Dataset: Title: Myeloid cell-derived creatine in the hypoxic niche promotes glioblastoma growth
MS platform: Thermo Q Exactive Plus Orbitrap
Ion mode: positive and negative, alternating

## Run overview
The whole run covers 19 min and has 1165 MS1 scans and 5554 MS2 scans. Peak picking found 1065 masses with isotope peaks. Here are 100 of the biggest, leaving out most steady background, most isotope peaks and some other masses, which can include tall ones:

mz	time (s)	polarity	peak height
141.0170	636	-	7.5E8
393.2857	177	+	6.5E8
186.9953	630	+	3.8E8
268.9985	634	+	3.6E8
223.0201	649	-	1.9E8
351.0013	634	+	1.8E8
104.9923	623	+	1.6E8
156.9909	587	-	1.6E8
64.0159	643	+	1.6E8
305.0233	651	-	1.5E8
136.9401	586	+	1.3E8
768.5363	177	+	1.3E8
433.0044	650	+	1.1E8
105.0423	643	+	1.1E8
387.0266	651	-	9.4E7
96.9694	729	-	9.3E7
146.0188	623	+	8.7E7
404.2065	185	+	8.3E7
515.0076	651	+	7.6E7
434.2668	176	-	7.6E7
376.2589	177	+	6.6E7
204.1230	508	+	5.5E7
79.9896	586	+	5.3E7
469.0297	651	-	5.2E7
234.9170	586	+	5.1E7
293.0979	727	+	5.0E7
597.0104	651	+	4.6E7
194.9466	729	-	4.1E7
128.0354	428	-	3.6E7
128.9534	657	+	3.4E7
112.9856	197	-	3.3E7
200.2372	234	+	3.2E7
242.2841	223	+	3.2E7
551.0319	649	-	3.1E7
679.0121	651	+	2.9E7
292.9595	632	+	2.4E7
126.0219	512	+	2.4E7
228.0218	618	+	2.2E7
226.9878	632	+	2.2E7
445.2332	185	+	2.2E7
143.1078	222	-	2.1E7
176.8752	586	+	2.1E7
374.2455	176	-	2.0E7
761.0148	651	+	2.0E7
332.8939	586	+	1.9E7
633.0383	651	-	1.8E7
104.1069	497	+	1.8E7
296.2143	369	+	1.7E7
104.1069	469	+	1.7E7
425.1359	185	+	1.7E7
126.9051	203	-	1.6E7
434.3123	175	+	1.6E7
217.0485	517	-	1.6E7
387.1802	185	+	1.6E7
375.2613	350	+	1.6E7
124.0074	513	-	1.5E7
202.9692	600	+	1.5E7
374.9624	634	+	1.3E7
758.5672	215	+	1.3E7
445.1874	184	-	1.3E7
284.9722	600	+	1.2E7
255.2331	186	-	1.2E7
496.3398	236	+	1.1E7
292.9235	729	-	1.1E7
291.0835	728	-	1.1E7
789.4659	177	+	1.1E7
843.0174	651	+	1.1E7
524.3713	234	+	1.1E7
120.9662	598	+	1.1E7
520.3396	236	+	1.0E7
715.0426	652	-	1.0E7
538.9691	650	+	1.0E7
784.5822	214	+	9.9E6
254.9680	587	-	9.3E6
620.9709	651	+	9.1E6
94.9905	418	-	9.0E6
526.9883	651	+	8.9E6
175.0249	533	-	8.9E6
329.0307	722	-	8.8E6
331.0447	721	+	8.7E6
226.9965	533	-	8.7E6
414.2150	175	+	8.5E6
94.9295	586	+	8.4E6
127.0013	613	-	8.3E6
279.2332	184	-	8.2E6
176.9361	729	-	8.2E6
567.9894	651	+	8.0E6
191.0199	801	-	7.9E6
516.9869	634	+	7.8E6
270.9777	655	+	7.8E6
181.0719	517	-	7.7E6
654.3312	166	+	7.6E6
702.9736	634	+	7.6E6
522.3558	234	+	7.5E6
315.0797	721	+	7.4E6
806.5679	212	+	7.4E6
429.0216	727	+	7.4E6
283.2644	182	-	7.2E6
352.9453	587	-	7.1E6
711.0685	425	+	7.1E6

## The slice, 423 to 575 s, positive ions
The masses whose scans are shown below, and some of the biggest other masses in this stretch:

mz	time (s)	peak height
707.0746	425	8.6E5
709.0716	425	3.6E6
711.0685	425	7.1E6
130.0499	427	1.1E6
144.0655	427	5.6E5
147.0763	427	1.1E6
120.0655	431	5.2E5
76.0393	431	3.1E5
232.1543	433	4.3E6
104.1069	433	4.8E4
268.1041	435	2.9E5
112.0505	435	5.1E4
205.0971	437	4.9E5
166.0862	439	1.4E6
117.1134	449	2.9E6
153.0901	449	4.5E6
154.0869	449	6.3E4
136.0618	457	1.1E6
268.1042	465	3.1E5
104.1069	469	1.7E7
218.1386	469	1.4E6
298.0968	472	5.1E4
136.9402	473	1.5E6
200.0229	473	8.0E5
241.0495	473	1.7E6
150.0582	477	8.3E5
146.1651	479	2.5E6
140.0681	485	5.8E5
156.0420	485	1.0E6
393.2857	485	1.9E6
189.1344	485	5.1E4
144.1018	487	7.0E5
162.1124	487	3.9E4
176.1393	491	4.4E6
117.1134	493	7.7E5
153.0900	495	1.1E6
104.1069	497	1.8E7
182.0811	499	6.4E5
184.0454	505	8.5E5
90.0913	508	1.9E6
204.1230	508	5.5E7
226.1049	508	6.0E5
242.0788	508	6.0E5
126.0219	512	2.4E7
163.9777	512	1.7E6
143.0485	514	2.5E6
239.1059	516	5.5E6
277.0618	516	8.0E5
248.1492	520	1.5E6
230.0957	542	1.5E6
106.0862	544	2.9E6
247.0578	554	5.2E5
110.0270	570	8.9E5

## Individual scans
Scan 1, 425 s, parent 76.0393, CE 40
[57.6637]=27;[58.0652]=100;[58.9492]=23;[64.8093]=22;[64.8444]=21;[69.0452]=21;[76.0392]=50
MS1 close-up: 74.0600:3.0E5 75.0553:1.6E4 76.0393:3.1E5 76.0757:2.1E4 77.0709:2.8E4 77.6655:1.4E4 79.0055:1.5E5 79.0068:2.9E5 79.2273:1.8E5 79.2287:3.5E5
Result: Best ion formula, uncertain: C2H6NO2+. Some main peaks are unassigned, so the spectrum may be mixed.

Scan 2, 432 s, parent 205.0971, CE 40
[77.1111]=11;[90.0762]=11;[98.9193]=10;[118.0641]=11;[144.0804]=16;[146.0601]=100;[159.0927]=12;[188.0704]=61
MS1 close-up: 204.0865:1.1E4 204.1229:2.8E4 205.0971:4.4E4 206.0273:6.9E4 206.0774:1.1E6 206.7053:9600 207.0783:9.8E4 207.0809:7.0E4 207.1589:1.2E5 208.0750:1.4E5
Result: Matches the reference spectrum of Tryptophan. Formula C11H12N2O2, ion [M+H]+, structure NC(Cc1c[nH]c2ccccc12)C(=O)O. Alternative with the same formula: O=C(O)CNCc1c[nH]c2ccccc12. (Indoles and derivatives)

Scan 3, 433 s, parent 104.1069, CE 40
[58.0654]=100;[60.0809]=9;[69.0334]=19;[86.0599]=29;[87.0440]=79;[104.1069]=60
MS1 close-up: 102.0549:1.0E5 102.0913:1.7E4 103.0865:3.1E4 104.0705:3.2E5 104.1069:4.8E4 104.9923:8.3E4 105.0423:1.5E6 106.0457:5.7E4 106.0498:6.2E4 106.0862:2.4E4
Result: Losses from the precursor: C2H6O to 58.0654. Tentatively Choline, C[N+](C)(C)CCO (C5H14NO, [M]+). The spectrum may be mixed.

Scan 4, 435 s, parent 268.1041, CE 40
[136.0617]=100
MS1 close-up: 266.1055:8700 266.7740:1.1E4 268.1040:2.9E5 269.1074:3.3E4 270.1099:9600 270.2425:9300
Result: Losses from the precursor: C5H8O4 to 136.0617. Ion formula C10H14N5O4+; adduct and structure open. This scan alone may not settle the call.
Possible structures for C10H13N5O4 [M+H]+ (probability): 0.24 2-(hydroxymethyl)-5-(2-imino-1H-purin-9-yl)oxolane-3,4-diol, N=c1nc2c(c[nH]1)ncn2C1OC(CO)C(O)C1O; 0.06 Adenosine, Nc1ncnc2c1ncn2C1OC(CO)C(O)C1O; 0.70 not listed

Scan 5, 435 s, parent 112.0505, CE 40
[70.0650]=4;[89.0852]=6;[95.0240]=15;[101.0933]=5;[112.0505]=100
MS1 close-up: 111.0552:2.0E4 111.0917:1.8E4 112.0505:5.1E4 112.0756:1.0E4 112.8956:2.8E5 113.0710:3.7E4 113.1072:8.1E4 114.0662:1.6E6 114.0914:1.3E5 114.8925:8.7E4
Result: Likely formula C4H5N3O ([M+H]+, ion C4H6N3O+).
Possible structures for C4H5N3O [M+H]+ (probability): 0.27 Cytosine, N=c1ccnc(O)[nH]1; 0.73 not listed

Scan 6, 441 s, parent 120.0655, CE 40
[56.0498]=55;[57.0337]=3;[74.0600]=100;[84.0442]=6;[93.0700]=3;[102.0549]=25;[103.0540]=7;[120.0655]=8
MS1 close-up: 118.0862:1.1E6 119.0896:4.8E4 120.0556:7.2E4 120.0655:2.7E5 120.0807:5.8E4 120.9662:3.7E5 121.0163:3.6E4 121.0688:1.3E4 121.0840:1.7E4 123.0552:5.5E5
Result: Likely formula C4H9NO3 ([M+H]+, ion C4H10NO3+). Class: Carboxylic acids and derivatives.
Possible structures for C4H9NO3 [M+H]+ (probability): 0.16 threonine, CC(O)C(N)C(=O)O; 0.84 not listed

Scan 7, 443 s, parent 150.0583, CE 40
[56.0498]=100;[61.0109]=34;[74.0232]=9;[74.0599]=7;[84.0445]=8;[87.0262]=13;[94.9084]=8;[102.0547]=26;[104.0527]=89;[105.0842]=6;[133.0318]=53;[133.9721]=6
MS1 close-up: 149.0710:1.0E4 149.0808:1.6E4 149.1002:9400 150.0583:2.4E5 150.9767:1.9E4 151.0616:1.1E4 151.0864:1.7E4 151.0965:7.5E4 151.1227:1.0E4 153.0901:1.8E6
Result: [M+H]+, C5H11NO2S, CSCCC(N)C(=O)O, Methionine [level 2]. Class: Organic acids and derivatives > Carboxylic acids and derivatives.

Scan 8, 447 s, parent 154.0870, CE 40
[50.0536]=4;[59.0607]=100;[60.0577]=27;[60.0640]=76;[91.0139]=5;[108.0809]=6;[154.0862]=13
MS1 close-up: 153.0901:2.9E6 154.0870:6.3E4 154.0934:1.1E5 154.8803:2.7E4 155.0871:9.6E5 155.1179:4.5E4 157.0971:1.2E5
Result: Low-mass fragments fit 108.0809 C7H10N+, 59.0607 C2H7N2+. Formula: undetermined. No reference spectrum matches. The spectrum may be mixed.

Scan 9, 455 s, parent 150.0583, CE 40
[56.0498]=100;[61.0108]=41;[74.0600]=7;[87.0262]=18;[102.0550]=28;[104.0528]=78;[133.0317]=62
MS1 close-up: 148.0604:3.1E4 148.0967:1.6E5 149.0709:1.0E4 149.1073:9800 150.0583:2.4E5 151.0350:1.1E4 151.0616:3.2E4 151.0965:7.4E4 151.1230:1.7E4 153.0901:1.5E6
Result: The precursor loses H3N (ammonia) to 133.0317, CH2O2 (formic acid (or H2O + CO)) to 104.0528. [M+H]+ of Methionine (C5H11NO2S); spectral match. CSCCC(N)C(=O)O. Belongs to Organic acids and derivatives / Carboxylic acids and derivatives.

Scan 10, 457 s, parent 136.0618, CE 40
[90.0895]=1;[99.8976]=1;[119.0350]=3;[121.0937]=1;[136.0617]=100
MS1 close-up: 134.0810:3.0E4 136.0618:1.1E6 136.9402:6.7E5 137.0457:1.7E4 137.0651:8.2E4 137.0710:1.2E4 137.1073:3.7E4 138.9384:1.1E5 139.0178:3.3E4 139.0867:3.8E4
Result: Ion formula C5H6N5+; adduct and structure open.

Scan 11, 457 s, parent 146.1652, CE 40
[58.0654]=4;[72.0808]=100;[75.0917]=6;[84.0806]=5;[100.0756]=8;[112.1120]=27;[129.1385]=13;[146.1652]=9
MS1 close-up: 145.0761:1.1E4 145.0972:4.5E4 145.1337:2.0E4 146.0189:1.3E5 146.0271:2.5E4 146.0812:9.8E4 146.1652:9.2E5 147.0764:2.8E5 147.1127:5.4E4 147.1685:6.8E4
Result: Losses: H3N (ammonia) to 129.1385. [M+H]+ of spermidine (C7H19N3); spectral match. NCCCCNCCCN. Compound class: Organic nitrogen compounds > Organonitrogen compounds.

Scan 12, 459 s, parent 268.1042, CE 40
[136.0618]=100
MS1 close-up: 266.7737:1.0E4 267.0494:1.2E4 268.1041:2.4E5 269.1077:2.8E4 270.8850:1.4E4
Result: Ion formula C10H14N5O4+; adduct and structure open.
Possible structures for C10H13N5O4 [M+H]+ (probability): 0.12 2-(hydroxymethyl)-5-(2-imino-1H-purin-9-yl)oxolane-3,4-diol, N=c1nc2c(c[nH]1)ncn2C1OC(CO)C(O)C1O; 0.07 Adenosine, Nc1ncnc2c1ncn2C1OC(CO)C(O)C1O; 0.06 2-(6-aminopurin-9-yl)oxane-3,4,5-triol, Nc1ncnc2c1ncn2C1OCC(O)C(O)C1O; 0.75 not listed

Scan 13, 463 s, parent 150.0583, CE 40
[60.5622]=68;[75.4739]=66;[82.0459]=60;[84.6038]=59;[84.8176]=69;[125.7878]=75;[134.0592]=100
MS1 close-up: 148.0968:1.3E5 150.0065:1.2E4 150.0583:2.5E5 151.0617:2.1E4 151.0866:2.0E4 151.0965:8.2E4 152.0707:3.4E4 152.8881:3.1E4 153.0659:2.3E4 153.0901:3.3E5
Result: Ion formula C5H12NO2S+; adduct and structure open. This scan alone may not settle the call. Some main peaks are unassigned, so the spectrum may be mixed.

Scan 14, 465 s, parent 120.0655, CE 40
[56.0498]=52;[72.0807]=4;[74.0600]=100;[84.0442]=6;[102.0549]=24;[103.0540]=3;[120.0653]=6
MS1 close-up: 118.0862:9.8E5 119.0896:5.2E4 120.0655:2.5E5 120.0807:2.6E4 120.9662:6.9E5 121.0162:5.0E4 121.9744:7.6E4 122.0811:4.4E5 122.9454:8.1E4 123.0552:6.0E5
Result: Likely formula C4H9NO3 ([M+H]+, ion C4H10NO3+). Class: Carboxylic acids and derivatives.
Possible structures for C4H9NO3 [M+H]+ (probability): 0.16 threonine, CC(O)C(N)C(=O)O; 0.84 not listed

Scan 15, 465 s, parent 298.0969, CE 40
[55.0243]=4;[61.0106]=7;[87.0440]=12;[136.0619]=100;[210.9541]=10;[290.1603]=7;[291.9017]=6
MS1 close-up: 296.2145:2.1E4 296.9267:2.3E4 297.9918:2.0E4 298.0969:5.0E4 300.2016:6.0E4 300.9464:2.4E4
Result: Fragment formulas: 136.0619 C5H6N5+, 87.0440 C4H7O2+. Likely 5'-methylthioadenosine, CSCC1OC(n2cnc3c(N)ncnc32)C(O)C1O or a close isomer (C11H15N5O3S, [M+H]+).
Possible structures for C11H15N5O3S [M+H]+ (probability): 0.22 5'-methylthioadenosine, CSCC1OC(n2cnc3c(N)ncnc32)C(O)C1O; 0.78 not listed

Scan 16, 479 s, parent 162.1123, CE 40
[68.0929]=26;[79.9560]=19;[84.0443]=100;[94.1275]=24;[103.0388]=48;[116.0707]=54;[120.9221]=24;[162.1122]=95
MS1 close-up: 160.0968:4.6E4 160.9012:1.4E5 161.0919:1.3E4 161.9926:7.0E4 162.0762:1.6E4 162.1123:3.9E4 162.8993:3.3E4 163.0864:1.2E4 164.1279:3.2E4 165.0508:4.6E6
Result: Losses from the precursor: C2H6O to 116.0707, C3H9N to 103.0388. Best ion formula, uncertain: C7H16NO3+. The spectrum may be mixed.

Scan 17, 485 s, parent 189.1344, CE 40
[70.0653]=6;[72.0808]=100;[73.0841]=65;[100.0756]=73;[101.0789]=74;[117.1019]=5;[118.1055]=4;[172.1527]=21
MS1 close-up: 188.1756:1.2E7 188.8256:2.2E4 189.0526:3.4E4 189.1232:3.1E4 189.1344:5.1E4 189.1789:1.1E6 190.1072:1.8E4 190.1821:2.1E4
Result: Assigned product ions: 117.1019 C5H13N2O+, 100.0756 C5H10NO+, 72.0808 C4H10N+, 70.0653 C4H8N+. [M+H]+ of C7H16N4O2; a weak lead is Targinine, CNC(=N)NCCCC(N)C(=O)O or something close to it. The spectrum may be mixed.
Possible structures for C7H16N4O2 [M+H]+ (probability): 0.17 Targinine, CNC(=N)NCCCC(N)C(=O)O; 0.03 (4-amino-4-carboxybutyl)-(diaminomethylidene)-methylazanium, C[N+](CCCC(N)C(=O)[O-])=C(N)N; 0.80 not listed

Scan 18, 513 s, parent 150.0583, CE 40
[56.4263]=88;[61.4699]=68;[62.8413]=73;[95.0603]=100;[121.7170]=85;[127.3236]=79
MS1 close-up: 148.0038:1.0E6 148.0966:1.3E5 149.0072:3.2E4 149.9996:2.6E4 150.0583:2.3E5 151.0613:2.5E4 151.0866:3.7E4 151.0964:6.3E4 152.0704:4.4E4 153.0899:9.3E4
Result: Ion formula C5H12NO2S+; adduct and structure open. This scan alone may not settle the call. Some main peaks are unassigned, so the spectrum may be mixed.

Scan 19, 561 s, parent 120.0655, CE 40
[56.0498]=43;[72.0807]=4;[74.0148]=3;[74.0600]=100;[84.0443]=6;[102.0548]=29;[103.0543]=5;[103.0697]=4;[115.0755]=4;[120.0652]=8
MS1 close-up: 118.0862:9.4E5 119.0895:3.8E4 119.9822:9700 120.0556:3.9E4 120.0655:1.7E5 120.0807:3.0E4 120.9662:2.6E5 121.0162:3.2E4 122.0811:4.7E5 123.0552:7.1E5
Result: Likely formula C4H9NO3 ([M+H]+, ion C4H10NO3+). Class: Carboxylic acids and derivatives.
Possible structures for C4H9NO3 [M+H]+ (probability): 0.16 threonine, CC(O)C(N)C(=O)O; 0.84 not listed

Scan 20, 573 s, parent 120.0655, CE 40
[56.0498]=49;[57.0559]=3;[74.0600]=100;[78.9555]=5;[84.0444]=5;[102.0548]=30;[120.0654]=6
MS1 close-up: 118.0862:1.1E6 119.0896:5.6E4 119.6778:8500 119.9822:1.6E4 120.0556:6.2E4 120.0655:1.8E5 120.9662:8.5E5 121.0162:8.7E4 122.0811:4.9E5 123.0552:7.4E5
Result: Fragments: 102.0548 C4H8NO2+, 74.0600 C3H8NO+, 56.0498 C3H6N+. Likely formula C4H9NO3 ([M+H]+, ion C4H10NO3+). Class: Carboxylic acids and derivatives.
Possible structures for C4H9NO3 [M+H]+ (probability): 0.16 threonine, CC(O)C(N)C(=O)O; 0.84 not listed

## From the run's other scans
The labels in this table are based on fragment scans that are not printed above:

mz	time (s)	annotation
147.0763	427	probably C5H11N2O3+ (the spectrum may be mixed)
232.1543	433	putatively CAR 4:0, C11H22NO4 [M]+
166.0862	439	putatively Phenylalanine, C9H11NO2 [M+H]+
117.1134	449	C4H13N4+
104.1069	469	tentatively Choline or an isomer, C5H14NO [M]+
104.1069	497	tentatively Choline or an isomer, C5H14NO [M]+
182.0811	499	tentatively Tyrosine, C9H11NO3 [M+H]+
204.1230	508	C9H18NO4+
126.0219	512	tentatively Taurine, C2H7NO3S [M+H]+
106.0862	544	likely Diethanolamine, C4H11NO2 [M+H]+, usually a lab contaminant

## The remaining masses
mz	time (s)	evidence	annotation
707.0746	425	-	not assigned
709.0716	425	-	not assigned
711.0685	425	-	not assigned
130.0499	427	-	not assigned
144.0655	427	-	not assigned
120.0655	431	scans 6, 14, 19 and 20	probably C4H9NO3 [M+H]+
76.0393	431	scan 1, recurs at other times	tentatively C2H6NO2+ (the spectrum may be mixed) (perhaps background, or a peak's tail)
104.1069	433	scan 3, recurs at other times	tentatively Choline, C5H14NO [M]+ (the spectrum may be mixed) (perhaps background, or a peak's tail)
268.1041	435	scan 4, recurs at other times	probably C10H14N5O4+ (perhaps background, or a peak's tail)
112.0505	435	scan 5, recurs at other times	probably C4H5N3O [M+H]+ (perhaps background, or a peak's tail)
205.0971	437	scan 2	putatively Tryptophan or an isomer, C11H12N2O2 [M+H]+
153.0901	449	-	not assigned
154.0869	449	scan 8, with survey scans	probably an isotope peak of 153.0901
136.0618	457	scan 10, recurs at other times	C5H6N5+ (perhaps background, or a peak's tail)
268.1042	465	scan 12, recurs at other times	C10H14N5O4+ (perhaps background, or a peak's tail)
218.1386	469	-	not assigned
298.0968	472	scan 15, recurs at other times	likely 5'-methylthioadenosine or an isomer, C11H15N5O3S [M+H]+ (perhaps background, or a peak's tail)
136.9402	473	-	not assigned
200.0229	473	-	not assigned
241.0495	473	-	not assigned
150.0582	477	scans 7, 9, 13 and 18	putatively Methionine, C5H11NO2S [M+H]+
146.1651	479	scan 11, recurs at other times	putatively spermidine, C7H19N3 [M+H]+ (perhaps background, or a peak's tail)
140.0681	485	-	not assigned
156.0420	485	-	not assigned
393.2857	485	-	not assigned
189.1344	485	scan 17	tentatively Targinine or an isomer, C7H16N4O2 [M+H]+ (the spectrum may be mixed)
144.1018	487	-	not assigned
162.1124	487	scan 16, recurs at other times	tentatively C7H16NO3+ (the spectrum may be mixed) (perhaps background, or a peak's tail)
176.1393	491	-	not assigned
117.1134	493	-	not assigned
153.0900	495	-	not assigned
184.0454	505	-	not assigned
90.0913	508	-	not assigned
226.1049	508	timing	probably [M+Na]+ of the molecule that gives 204.1230 (C9H17NO4)
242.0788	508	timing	probably [M+K]+ of the molecule that gives 204.1230 (C9H17NO4)
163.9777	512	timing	probably [M+K]+ of the molecule that gives 126.0219 (tentatively Taurine)
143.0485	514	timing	probably [M+NH4]+ of the molecule that gives 126.0219 (tentatively Taurine)
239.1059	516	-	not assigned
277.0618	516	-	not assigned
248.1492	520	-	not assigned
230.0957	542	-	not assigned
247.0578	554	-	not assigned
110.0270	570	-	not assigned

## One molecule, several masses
- At 508 s, 3 masses probably come from one molecule, C9H17NO4: 204.1230 [M+H]+, 226.1049 [M+Na]+ and 242.0788 [M+K]+.
- At 512 s, 3 masses probably come from one molecule, tentatively Taurine (C2H7NO3S): 126.0219 [M+H]+, 143.0485 [M+NH4]+ and 163.9777 [M+K]+.